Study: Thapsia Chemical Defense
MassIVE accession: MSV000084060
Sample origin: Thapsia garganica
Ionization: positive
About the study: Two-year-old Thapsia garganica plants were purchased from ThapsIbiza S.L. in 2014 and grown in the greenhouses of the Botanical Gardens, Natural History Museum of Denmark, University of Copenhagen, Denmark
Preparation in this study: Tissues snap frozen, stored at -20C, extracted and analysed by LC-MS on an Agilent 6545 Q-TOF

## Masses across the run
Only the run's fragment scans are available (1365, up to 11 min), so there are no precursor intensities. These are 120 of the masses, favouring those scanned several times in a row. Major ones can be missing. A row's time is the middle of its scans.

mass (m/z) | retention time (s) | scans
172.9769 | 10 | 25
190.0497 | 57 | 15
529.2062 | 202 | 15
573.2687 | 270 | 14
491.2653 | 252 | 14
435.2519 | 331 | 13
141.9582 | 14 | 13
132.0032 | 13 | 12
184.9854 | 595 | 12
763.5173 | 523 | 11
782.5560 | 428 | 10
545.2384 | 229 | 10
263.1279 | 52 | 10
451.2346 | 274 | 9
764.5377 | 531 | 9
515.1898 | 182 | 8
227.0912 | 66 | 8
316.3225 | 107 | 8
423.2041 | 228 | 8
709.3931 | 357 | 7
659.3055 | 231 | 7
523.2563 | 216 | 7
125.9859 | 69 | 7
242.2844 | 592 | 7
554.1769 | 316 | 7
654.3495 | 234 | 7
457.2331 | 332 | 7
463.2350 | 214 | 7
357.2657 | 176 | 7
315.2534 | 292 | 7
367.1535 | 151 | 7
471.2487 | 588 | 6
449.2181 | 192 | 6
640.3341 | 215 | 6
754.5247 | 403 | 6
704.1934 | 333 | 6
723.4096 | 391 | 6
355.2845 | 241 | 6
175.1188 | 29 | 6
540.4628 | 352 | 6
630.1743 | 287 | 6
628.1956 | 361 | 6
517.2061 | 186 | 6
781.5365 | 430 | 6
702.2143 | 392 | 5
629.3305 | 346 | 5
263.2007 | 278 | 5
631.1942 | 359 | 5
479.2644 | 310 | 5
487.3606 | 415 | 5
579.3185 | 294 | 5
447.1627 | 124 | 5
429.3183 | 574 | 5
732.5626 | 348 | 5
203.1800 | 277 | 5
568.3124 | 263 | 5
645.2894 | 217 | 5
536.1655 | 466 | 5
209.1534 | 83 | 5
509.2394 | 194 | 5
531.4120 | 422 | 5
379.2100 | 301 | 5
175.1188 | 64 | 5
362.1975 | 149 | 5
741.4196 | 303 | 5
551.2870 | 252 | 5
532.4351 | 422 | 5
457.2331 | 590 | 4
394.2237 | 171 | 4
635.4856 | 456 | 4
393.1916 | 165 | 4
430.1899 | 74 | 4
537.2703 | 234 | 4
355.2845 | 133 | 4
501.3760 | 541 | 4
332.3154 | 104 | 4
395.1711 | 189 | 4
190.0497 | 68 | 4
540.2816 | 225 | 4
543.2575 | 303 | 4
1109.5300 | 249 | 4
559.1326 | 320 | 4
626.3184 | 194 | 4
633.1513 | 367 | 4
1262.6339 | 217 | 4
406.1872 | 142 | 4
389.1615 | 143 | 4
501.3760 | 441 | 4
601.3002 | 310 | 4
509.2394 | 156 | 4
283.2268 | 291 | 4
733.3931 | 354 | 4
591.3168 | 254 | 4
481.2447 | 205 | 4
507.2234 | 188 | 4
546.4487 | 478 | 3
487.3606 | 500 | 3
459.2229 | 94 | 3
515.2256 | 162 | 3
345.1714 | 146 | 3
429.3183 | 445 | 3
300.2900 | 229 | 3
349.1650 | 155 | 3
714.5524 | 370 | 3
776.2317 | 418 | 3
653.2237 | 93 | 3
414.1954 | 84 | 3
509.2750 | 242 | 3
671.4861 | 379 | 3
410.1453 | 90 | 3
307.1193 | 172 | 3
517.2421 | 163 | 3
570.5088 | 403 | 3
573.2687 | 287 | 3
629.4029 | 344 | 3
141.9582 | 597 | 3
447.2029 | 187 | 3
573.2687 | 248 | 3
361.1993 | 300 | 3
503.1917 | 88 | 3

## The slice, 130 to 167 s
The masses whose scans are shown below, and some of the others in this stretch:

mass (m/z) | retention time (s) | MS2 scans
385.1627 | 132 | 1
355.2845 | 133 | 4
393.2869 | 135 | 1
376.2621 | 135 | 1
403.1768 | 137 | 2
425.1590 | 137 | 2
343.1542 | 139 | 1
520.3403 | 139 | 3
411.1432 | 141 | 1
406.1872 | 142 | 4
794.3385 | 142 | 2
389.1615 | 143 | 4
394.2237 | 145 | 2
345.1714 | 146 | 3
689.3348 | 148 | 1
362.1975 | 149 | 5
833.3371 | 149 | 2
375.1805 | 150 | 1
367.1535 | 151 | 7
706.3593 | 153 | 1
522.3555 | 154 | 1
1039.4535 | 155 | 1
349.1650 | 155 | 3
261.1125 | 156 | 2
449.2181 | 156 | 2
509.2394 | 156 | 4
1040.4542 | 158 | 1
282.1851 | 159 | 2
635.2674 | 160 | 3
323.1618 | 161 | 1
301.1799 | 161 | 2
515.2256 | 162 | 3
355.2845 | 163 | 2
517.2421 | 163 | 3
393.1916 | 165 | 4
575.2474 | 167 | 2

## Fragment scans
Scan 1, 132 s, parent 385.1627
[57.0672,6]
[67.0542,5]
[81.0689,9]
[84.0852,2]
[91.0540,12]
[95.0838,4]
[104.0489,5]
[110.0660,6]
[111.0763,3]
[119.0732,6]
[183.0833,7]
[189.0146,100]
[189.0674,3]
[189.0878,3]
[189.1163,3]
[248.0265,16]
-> Ion C20H26NaO6+, likely [M+Na]+ of C20H26O6; structure open. This ion alone may not settle the call.
Fragment ions: 67.0542 = C5H7+; 81.0689 = C6H9+; 91.0540 = C7H7+; 189.0146 = C8H6NaO4+ loss of C12H20O2

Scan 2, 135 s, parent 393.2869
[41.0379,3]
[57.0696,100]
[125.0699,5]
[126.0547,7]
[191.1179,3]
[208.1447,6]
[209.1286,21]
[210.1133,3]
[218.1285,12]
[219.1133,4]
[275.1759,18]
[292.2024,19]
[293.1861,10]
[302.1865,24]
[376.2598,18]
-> [M+NH4]+ of C21H33N3O3, probably CC(C)(C)C(=O)Nc1cc(NC(=O)C(C)(C)C)cc(NC(=O)C(C)(C)C)c1.
Fragment ions: 57.0696 = C4H9+ from *C(C)(C)C; 125.0699 = C6H9N2O+; 126.0547 = C6H8NO2+; 208.1447 = C11H18N3O+ loss of C10H19NO2; 209.1286 = C11H17N2O2+ loss of C10H20N2O; 218.1285 = C12H16N3O+ loss of C9H21NO2; 275.1759 = C16H23N2O2+ from *c1cc(NC(=O)C(C)(C)C)cc(NC(=O)C(C)(C)C)c1; 293.1861 = C16H25N2O3+ loss of C5H12N2; 302.1865 = C19H26O3+•; 376.2598 = C21H34N3O3+ loss of NH3
Ranked candidates for C21H33N3O3 [M+NH4]+: CC(C)(C)C(=O)Nc1cc(NC(=O)C(C)(C)C)cc(NC(=O)C(C)(C)C)c1: 71%; CC(C)(C)C(=O)Nc1cccc(NC(=O)C(C)(C)C)c1NC(=O)C(C)(C)C: 4%; none of these: 25%

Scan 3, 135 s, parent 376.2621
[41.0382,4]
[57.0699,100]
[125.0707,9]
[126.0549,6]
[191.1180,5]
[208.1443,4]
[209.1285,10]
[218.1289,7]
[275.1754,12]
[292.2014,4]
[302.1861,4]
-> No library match. No formula scored well. Fragments with one fitting formula: 126.0549 C6H8NO2+, 125.0707 C6H9N2O+, 57.0699 C4H9+.

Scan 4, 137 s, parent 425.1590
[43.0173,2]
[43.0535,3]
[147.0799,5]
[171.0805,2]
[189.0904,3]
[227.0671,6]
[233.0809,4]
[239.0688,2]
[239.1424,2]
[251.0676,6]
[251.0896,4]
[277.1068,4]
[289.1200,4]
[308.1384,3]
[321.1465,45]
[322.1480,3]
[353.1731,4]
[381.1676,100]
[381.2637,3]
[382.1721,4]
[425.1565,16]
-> Ion formula probably C22H26NaO7+. A better scan would help confirm this.
Fragment ions: 147.0799 = C10H11O+; 227.0671 = C12H12NaO3+ loss of C10H14O4; 251.0676 = C14H12NaO3+ loss of C8H14O4; 277.1068 = C15H17O5+ loss of C7H9NaO2; 381.1676 = C21H26NaO5+ loss of CO2; 425.1565 = C22H26NaO7+ (precursor)

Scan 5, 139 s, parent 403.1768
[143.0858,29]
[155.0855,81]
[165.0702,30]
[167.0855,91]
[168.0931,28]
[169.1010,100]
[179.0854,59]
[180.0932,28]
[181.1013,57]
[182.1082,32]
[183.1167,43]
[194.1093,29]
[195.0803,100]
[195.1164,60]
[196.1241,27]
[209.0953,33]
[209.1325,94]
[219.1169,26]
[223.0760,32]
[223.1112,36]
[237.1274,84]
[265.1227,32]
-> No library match. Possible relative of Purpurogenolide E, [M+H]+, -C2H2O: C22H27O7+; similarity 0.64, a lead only. Formula candidates: C22H27O7+, score 0.29. Fragments with one fitting formula: 169.1010 C13H13+, 165.0702 C13H9+, 155.0855 C12H11+, 143.0858 C11H11+.

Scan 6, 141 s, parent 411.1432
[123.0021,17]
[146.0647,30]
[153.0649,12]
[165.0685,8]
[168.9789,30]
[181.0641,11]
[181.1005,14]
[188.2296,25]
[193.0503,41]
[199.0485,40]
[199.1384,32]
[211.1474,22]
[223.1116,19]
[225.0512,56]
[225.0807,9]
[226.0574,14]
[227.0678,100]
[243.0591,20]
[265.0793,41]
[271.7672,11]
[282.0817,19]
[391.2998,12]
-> Ion formula probably C21H24NaO7+. A better scan would help confirm this. Much of the strong signal is not assigned to this ion.

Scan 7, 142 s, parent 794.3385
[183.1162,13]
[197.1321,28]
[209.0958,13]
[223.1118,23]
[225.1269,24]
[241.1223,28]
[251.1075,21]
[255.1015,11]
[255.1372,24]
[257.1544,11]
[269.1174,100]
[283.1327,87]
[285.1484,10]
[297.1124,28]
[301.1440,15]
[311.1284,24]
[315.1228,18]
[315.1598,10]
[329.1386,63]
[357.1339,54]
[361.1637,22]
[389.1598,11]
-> Tentatively CCC(C)C(=O)OC1C(OC(C)=O)c2c(ccc3ccc(=O)oc23)OC1(C)C or a related isomer (C21H24O7, [2M+NH4]+). This ion alone may not settle the call.
Fragment ions: 183.1162 = C14H15+; 197.1321 = C15H17+; 209.0958 = C15H13O+; 223.1118 = C16H15O+; 225.1269 = C16H17O+; 241.1223 = C16H17O2+; 255.1015 = C16H15O3+; 255.1372 = C17H19O2+; 269.1174 = C17H17O3+; 283.1327 = C18H19O3+; 285.1484 = C18H21O3+; 297.1124 = C18H17O4+; 301.1440 = C18H21O4+; 311.1284 = C19H19O4+; 315.1228 = C18H19O5+; 315.1598 = C22H21NO+•; 329.1386 = C19H21O5+; 357.1339 = C20H21O6+; 361.1637 = C20H25O6+; 389.1598 = C21H25O7+

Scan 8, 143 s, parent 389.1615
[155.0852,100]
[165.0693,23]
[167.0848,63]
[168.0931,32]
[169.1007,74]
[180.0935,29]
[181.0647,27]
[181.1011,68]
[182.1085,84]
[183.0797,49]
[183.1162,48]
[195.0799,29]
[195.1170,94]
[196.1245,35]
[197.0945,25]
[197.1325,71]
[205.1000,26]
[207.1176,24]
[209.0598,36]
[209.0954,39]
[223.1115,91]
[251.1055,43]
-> Probably not a sample metabolite as such: calcium adduct ion, CaC18H27N3O4+.

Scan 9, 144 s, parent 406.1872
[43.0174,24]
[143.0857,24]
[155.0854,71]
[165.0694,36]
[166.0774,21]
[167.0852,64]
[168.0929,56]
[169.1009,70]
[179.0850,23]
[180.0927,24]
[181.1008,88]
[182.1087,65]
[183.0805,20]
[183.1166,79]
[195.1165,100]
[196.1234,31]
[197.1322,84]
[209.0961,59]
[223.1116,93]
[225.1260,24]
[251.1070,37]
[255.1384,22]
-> Appears at about the same time as scan 7, and together they fit one molecule, C21H24O7, as [2M+NH4]+ there and [M+NH4]+ here. From this scan alone: Probably not a sample metabolite as such: calcium adduct ion, CaC17H34O8+.

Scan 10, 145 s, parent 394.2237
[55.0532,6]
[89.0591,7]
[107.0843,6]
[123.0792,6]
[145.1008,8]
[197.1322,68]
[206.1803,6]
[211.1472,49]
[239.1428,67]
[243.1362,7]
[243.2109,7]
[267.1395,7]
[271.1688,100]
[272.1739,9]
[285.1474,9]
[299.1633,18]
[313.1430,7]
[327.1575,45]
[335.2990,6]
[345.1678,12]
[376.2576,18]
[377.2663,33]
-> Ion C21H32NO6+, likely [M+NH4]+ of C21H28O6; structure open. A better scan would help confirm this.
Fragment ions: 55.0532 = C4H7+; 107.0843 = C8H11+; 123.0792 = C8H11O+; 145.1008 = C11H13+; 197.1322 = C15H17+ loss of C6H15NO6; 211.1472 = C16H19+ loss of C5H13NO6; 243.2109 = C18H27+ loss of C3H5NO6; 271.1688 = C18H23O2+ loss of C3H9NO4; 285.1474 = C18H21O3+; 299.1633 = C19H23O3+; 313.1430 = C19H21O4+; 327.1575 = C20H23O4+; 345.1678 = C20H25O5+

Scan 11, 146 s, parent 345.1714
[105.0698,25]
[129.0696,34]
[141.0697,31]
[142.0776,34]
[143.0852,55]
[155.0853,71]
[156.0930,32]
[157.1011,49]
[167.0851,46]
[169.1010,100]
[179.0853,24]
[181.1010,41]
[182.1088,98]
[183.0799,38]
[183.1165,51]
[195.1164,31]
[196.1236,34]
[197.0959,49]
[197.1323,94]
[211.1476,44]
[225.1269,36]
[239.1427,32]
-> Probably not a sample metabolite as such: calcium adduct ion, CaC17H27N3O2+.

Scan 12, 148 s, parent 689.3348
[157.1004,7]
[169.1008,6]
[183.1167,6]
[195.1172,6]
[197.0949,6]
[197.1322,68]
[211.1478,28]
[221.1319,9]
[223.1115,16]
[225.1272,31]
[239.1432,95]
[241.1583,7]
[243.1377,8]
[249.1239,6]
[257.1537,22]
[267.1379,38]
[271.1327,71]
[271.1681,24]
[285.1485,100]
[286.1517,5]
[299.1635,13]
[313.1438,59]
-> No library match. Formula candidates: C28H53N2O17+, score 0.14. Fragments with one fitting formula: 169.1008 C13H13+, 157.1004 C12H13+.

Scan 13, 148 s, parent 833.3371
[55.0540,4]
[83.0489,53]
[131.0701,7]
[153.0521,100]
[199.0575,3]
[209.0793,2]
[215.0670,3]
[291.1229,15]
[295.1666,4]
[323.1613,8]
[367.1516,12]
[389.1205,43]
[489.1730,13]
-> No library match. No formula scored well. Fragments with one fitting formula: 131.0701 C6H11O3+, 83.0489 C5H7O+.

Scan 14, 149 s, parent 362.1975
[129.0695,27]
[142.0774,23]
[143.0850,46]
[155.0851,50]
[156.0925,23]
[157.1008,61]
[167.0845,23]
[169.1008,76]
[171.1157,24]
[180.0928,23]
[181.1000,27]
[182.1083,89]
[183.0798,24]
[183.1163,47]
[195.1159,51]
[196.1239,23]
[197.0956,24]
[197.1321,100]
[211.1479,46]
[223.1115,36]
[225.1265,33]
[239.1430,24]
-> Probably not a sample metabolite as such: calcium adduct ion, CaC16H34O6+.

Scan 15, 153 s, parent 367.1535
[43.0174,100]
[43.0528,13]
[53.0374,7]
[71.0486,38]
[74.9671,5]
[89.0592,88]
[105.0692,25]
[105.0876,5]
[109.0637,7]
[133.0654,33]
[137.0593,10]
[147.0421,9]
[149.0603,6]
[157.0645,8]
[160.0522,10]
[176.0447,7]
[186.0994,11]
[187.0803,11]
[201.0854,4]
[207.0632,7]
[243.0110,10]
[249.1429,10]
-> Ion formula probably C20H24NaO5+. A better scan would help confirm this.
Fragment ions: 43.0174 = C2H3O+; 71.0486 = C4H7O+; 105.0692 = C8H9+; 109.0637 = C7H9O+; 133.0654 = C9H9O+; 137.0593 = C8H9O2+; 147.0421 = C7H8NaO2+; 149.0603 = C9H9O2+; 157.0645 = C11H9O+; 207.0632 = C9H12NaO4+ loss of C11H12O

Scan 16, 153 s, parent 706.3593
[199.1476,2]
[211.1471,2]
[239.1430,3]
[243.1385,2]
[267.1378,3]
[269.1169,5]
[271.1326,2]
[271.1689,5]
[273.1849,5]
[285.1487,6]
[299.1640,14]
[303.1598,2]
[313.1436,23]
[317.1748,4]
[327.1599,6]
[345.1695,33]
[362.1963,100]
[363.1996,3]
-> Ion C40H52NO10+, likely [2M+NH4]+ of C20H24O5; structure open. This ion alone may not settle the call.
Fragment ions: 269.1169 = C17H17O3+; 271.1689 = C18H23O2+; 273.1849 = C18H25O2+; 285.1487 = C18H21O3+; 299.1640 = C19H23O3+; 313.1436 = C19H21O4+; 345.1695 = C20H25O5+; 362.1963 = C20H28NO5+

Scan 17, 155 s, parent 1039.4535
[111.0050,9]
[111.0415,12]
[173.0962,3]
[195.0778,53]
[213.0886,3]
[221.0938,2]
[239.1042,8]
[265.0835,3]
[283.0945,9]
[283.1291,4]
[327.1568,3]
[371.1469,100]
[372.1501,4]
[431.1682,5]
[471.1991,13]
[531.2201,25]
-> Ion formula probably C52H72NaO20+.
Fragment ions: 111.0050 = C3H4NaO3+; 111.0415 = C4H8NaO2+; 195.0778 = C12H12NaO+; 239.1042 = C14H16NaO2+; 283.1291 = C16H20NaO3+
Ranked candidates for C26H36O10 [2M+Na]+: Nortrilobolide, CC=C(C)C(=O)OC1CC2C(=C1C)C1OC(=O)C(C)(O)C1(O)C(OC(=O)CCC)CC2(C)OC(C)=O: 24%; none of these: 76%

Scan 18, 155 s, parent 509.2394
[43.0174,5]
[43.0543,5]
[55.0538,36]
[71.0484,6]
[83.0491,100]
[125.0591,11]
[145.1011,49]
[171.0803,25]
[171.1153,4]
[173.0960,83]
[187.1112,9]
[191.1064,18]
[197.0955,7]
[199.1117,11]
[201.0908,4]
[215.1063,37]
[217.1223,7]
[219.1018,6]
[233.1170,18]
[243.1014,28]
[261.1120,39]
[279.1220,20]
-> Level 3: C26H36O10 | [M+H]+ | Nortrilobolide or isomer | CC=C(C)C(=O)OC1CC2C(=C1C)C1OC(=O)C(C)(O)C1(O)C(OC(=O)CCC)CC2(C)OC(C)=O. Class: Organic acids and derivatives / Carboxylic acids and derivatives.
Fragment ions: 83.0491 = C5H7O+; 125.0591 = C7H9O2+; 145.1011 = C11H13+; 171.0803 = C12H11O+; 173.0960 = C12H13O+; 187.1112 = C13H15O+; 191.1064 = C12H15O2+; 197.0955 = C14H13O+; 199.1117 = C14H15O+; 201.0908 = C13H13O2+; 215.1063 = C14H15O2+; 217.1223 = C14H17O2+; 233.1170 = C14H17O3+; 243.1014 = C15H15O3+; 261.1120 = C15H17O4+; 279.1220 = C15H19O5+

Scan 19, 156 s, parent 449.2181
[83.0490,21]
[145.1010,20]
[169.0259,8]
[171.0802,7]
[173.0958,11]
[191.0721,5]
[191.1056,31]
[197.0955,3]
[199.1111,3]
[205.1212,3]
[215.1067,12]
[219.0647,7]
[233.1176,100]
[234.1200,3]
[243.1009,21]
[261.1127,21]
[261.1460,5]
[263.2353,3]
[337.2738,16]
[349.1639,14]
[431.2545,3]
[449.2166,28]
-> Ion formula probably C24H33O8+. A better scan would help confirm this.
Fragment ions: 83.0490 = C5H7O+; 145.1010 = C11H13+; 171.0802 = C12H11O+; 173.0958 = C12H13O+; 191.1056 = C12H15O2+; 215.1067 = C14H15O2+; 219.0647 = C12H11O4+; 233.1176 = C14H17O3+; 243.1009 = C15H15O3+; 261.1127 = C15H17O4+ loss of C9H16O4; 349.1639 = C19H25O6+ loss of C5H8O2; 449.2166 = C24H33O8+ (precursor)
Ranked candidates for C24H32O8 [M+H]+: C=C1C(=O)OC2CC(C)C=CC(=O)C(C)(O)C(OC(=O)C3CC3)C(OC(=O)CC(C)C)C12: 10%; C=C(C)C(=O)OC1C2C(=C)C(=O)OC2CC(C)C=CC(=O)C(C)(O)C1OC(=O)CC(C)C: 8%; none of these: 82%

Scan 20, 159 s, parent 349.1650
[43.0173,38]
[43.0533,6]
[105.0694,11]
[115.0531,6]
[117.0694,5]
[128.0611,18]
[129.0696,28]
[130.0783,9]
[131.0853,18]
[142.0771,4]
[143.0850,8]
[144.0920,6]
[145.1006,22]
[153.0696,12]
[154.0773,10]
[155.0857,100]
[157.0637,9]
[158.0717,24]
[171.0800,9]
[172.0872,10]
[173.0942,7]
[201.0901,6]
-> Composition C19H25O6+; not identified further. A better scan would help confirm this.
Fragment ions: 43.0173 = C2H3O+; 43.0533 = C3H7+; 105.0694 = C8H9+; 115.0531 = C9H7+; 117.0694 = C9H9+; 128.0611 = C10H8+•; 129.0696 = C10H9+; 131.0853 = C10H11+; 143.0850 = C11H11+; 145.1006 = C11H13+; 153.0696 = C12H9+ loss of C7H16O6; 155.0857 = C12H11+ loss of C7H14O6; 157.0637 = C11H9O+ loss of C8H16O5; 158.0717 = C11H10O+•; 171.0800 = C12H11O+ loss of C7H14O5; 172.0872 = C12H12O+•; 201.0901 = C13H13O2+ loss of C6H12O4

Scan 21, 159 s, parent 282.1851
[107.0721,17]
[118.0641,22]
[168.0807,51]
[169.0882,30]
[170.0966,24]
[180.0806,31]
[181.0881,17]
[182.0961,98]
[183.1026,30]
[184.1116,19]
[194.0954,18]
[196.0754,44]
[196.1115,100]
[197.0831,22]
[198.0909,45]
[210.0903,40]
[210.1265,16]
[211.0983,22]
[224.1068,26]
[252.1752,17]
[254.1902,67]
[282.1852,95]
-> Ion C19H24NO+, likely [M+H]+ of C19H23NO; structure open.
Fragment ions: 107.0721 = C7H9N+•; 118.0641 = C8H8N+ loss of C11H16O; 168.0807 = C12H10N+ loss of C7H14O; 169.0882 = C12H11N+•; 170.0966 = C12H12N+ loss of C7H12O; 180.0806 = C13H10N+ loss of C6H14O; 181.0881 = C13H11N+•; 182.0961 = C13H12N+ loss of C6H12O; 184.1116 = C13H14N+ loss of C6H10O; 194.0954 = C14H12N+ loss of C5H12O; 196.0754 = C13H10NO+ loss of C6H14; 196.1115 = C14H14N+ loss of C5H10O; 197.0831 = C13H11NO+•; 198.0909 = C13H12NO+ loss of C6H12; 210.0903 = C14H12NO+ loss of C5H12; 210.1265 = C15H16N+ loss of C4H8O; 211.0983 = C14H13NO+•; 224.1068 = C15H14NO+ loss of C4H10; 252.1752 = C18H22N+ loss of CH2O; 254.1902 = C18H24N+ loss of CO; 282.1852 = C19H24NO+ (precursor)

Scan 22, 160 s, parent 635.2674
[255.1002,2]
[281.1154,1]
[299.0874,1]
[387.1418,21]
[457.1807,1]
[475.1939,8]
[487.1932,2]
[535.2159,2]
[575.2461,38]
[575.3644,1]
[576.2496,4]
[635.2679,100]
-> Ion C30H44NaO13+, likely [M+Na]+ of C30H44O13; structure open. Class: Carboxylic acids and derivatives.
Fragment ions: 255.1002 = C16H15O3+; 487.1932 = C24H32NaO9+ loss of C6H12O4; 635.2679 = C30H44NaO13+ (precursor)

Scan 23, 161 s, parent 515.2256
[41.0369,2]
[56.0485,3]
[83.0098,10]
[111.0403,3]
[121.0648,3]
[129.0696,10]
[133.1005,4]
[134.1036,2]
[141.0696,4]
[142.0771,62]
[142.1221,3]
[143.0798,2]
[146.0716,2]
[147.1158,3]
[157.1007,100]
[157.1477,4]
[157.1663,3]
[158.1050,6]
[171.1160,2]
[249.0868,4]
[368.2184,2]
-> Ion C26H36NaO9+, likely [M+Na]+ of C26H36O9; structure open. This ion alone may not settle the call.
Fragment ions: 83.0098 = C2H4NaO2+; 129.0696 = C10H9+; 142.0771 = C11H10+•; 157.1007 = C12H13+; 249.0868 = C15H14NaO2+

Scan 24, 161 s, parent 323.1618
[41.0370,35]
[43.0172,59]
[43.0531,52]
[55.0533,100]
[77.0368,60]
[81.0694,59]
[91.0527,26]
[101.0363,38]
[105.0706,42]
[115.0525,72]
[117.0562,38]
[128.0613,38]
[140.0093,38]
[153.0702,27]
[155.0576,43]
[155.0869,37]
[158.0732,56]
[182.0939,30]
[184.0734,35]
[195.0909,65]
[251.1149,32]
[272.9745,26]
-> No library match. No formula scored well. Fragments with one fitting formula: 153.0702 C12H9+, 81.0694 C6H9+, 43.0172 C2H3O+.

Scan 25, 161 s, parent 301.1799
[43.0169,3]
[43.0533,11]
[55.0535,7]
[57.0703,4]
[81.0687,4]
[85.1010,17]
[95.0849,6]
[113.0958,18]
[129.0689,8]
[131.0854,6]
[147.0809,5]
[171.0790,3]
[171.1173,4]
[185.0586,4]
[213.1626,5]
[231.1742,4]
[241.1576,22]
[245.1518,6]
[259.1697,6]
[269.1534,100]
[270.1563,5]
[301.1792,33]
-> Composition C19H25O3+; not identified further.
Fragment ions: 43.0533 = C3H7+; 55.0535 = C4H7+; 57.0703 = C4H9+; 81.0687 = C6H9+; 85.1010 = C6H13+; 95.0849 = C7H11+; 113.0958 = C7H13O+ loss of C12H12O2; 129.0689 = C10H9+ loss of C9H16O3; 131.0854 = C10H11+ loss of C9H14O3; 147.0809 = C10H11O+ loss of C9H14O2; 171.1173 = C13H15+ loss of C6H10O3; 213.1626 = C16H21+ loss of C3H4O3; 241.1576 = C17H21O+ loss of C2H4O2; 245.1518 = C16H21O2+ loss of C3H4O; 259.1697 = C17H23O2+ loss of C2H2O; 269.1534 = C18H21O2+ loss of CH4O; 301.1792 = C19H25O3+ (precursor)

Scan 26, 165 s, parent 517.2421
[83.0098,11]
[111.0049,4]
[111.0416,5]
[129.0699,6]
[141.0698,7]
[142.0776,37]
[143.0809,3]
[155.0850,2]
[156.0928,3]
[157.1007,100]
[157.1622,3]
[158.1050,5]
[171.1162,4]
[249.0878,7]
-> Ion C26H38NaO9+, likely [M+Na]+ of C26H38O9; structure open. This ion alone may not settle the call.
Fragment ions: 83.0098 = C2H4NaO2+; 111.0416 = C4H8NaO2+; 129.0699 = C10H9+; 141.0698 = C11H9+; 142.0776 = C11H10+•; 157.1007 = C12H13+; 249.0878 = C15H14NaO2+

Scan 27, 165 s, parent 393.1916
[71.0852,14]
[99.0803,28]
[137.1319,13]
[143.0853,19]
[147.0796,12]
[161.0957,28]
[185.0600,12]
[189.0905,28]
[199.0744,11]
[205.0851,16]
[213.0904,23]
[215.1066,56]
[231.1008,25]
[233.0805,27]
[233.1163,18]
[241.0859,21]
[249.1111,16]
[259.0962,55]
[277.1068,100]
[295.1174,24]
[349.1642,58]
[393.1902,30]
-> Ion C21H29O7+, likely [M+H]+ of C21H28O7; structure open.
Fragment ions: 71.0852 = C5H11+; 99.0803 = C6H11O+; 137.1319 = C10H17+; 143.0853 = C11H11+; 147.0796 = C10H11O+; 161.0957 = C11H13O+; 185.0600 = C12H9O2+; 189.0905 = C12H13O2+; 199.0744 = C13H11O2+ loss of C8H18O5; 205.0851 = C12H13O3+ loss of C9H16O4; 213.0904 = C14H13O2+ loss of C7H16O5; 215.1066 = C14H15O2+ loss of C7H14O5; 231.1008 = C14H15O3+ loss of C7H14O4; 233.0805 = C13H13O4+ loss of C8H16O3; 233.1163 = C14H17O3+ loss of C7H12O4; 249.1111 = C14H17O4+ loss of C7H12O3; 259.0962 = C15H15O4+ loss of C6H14O3; 277.1068 = C15H17O5+ loss of C6H12O2; 295.1174 = C15H19O6+ loss of C6H10O; 349.1642 = C19H25O6+ loss of C2H4O; 393.1902 = C21H29O7+ (precursor)

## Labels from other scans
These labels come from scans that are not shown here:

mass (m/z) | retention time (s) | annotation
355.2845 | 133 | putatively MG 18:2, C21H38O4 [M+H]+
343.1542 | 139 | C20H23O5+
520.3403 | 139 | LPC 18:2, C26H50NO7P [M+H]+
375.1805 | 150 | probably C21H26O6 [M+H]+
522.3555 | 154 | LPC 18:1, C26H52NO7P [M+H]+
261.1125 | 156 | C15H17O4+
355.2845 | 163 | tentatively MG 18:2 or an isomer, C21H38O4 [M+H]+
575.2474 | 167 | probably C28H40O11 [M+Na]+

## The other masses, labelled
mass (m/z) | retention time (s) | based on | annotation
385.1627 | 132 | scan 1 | probably C20H26O6 [M+Na]+
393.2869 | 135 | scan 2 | likely CC(C)(C)C(=O)Nc1cc(NC(=O)C(C)(C)C)cc(NC(=O)C(C)(C)C)c1, C21H33N3O3 [M+NH4]+, usually a lab contaminant
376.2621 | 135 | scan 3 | unlabelled
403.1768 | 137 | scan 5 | unlabelled
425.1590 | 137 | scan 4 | tentatively C22H26NaO7+
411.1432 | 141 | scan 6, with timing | probably [M+Na]+ of the molecule that gives 794.3385 (C21H24O7)
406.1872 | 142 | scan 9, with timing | probably [M+NH4]+ of the molecule that gives 794.3385 (C21H24O7)
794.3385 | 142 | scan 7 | tentatively CCC(C)C(=O)OC1C(OC(C)=O)c2c(ccc3ccc(=O)oc23)OC1(C)C or an isomer, C21H24O7 [2M+NH4]+
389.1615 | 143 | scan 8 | probably a calcium adduct ion
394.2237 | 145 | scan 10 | probably C21H28O6 [M+NH4]+
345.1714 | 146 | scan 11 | probably a calcium adduct ion
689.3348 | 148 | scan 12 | unlabelled
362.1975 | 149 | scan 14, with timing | probably [M+NH4]+ of the molecule that gives 706.3593 (C20H24O5)
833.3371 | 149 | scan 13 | unlabelled
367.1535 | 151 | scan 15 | tentatively C20H24NaO5+
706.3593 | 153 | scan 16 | probably C20H24O5 [2M+NH4]+
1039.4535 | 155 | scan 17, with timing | probably [2M+Na]+ of the molecule that gives 509.2394 (tentatively Nortrilobolide or an isomer)
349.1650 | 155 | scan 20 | probably C19H25O6+
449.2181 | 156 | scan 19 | tentatively C24H33O8+
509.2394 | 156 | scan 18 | tentatively Nortrilobolide or an isomer, C26H36O10 [M+H]+
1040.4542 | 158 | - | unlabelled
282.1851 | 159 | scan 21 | probably C19H23NO [M+H]+
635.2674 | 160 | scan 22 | probably C30H44O13 [M+Na]+
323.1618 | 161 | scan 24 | unlabelled
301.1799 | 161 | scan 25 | C19H25O3+
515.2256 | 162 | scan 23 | probably C26H36O9 [M+Na]+
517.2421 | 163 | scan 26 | probably C26H38O9 [M+Na]+
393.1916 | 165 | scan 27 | probably C21H28O7 [M+H]+

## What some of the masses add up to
- At 142 s, 3 masses probably come from one molecule, tentatively CCC(C)C(=O)OC1C(OC(C)=O)c2c(ccc3ccc(=O)oc23)OC1(C)C or an isomer (C21H24O7): 794.3385 [2M+NH4]+, 411.1432 [M+Na]+ and 406.1872 [M+NH4]+.
- At 153 s, 2 masses probably come from one molecule, C20H24O5: 706.3593 [2M+NH4]+ and 362.1975 [M+NH4]+.
- At 156 s, 2 masses probably come from one molecule, tentatively Nortrilobolide or an isomer (C26H36O10): 509.2394 [M+H]+ and 1039.4535 [2M+Na]+.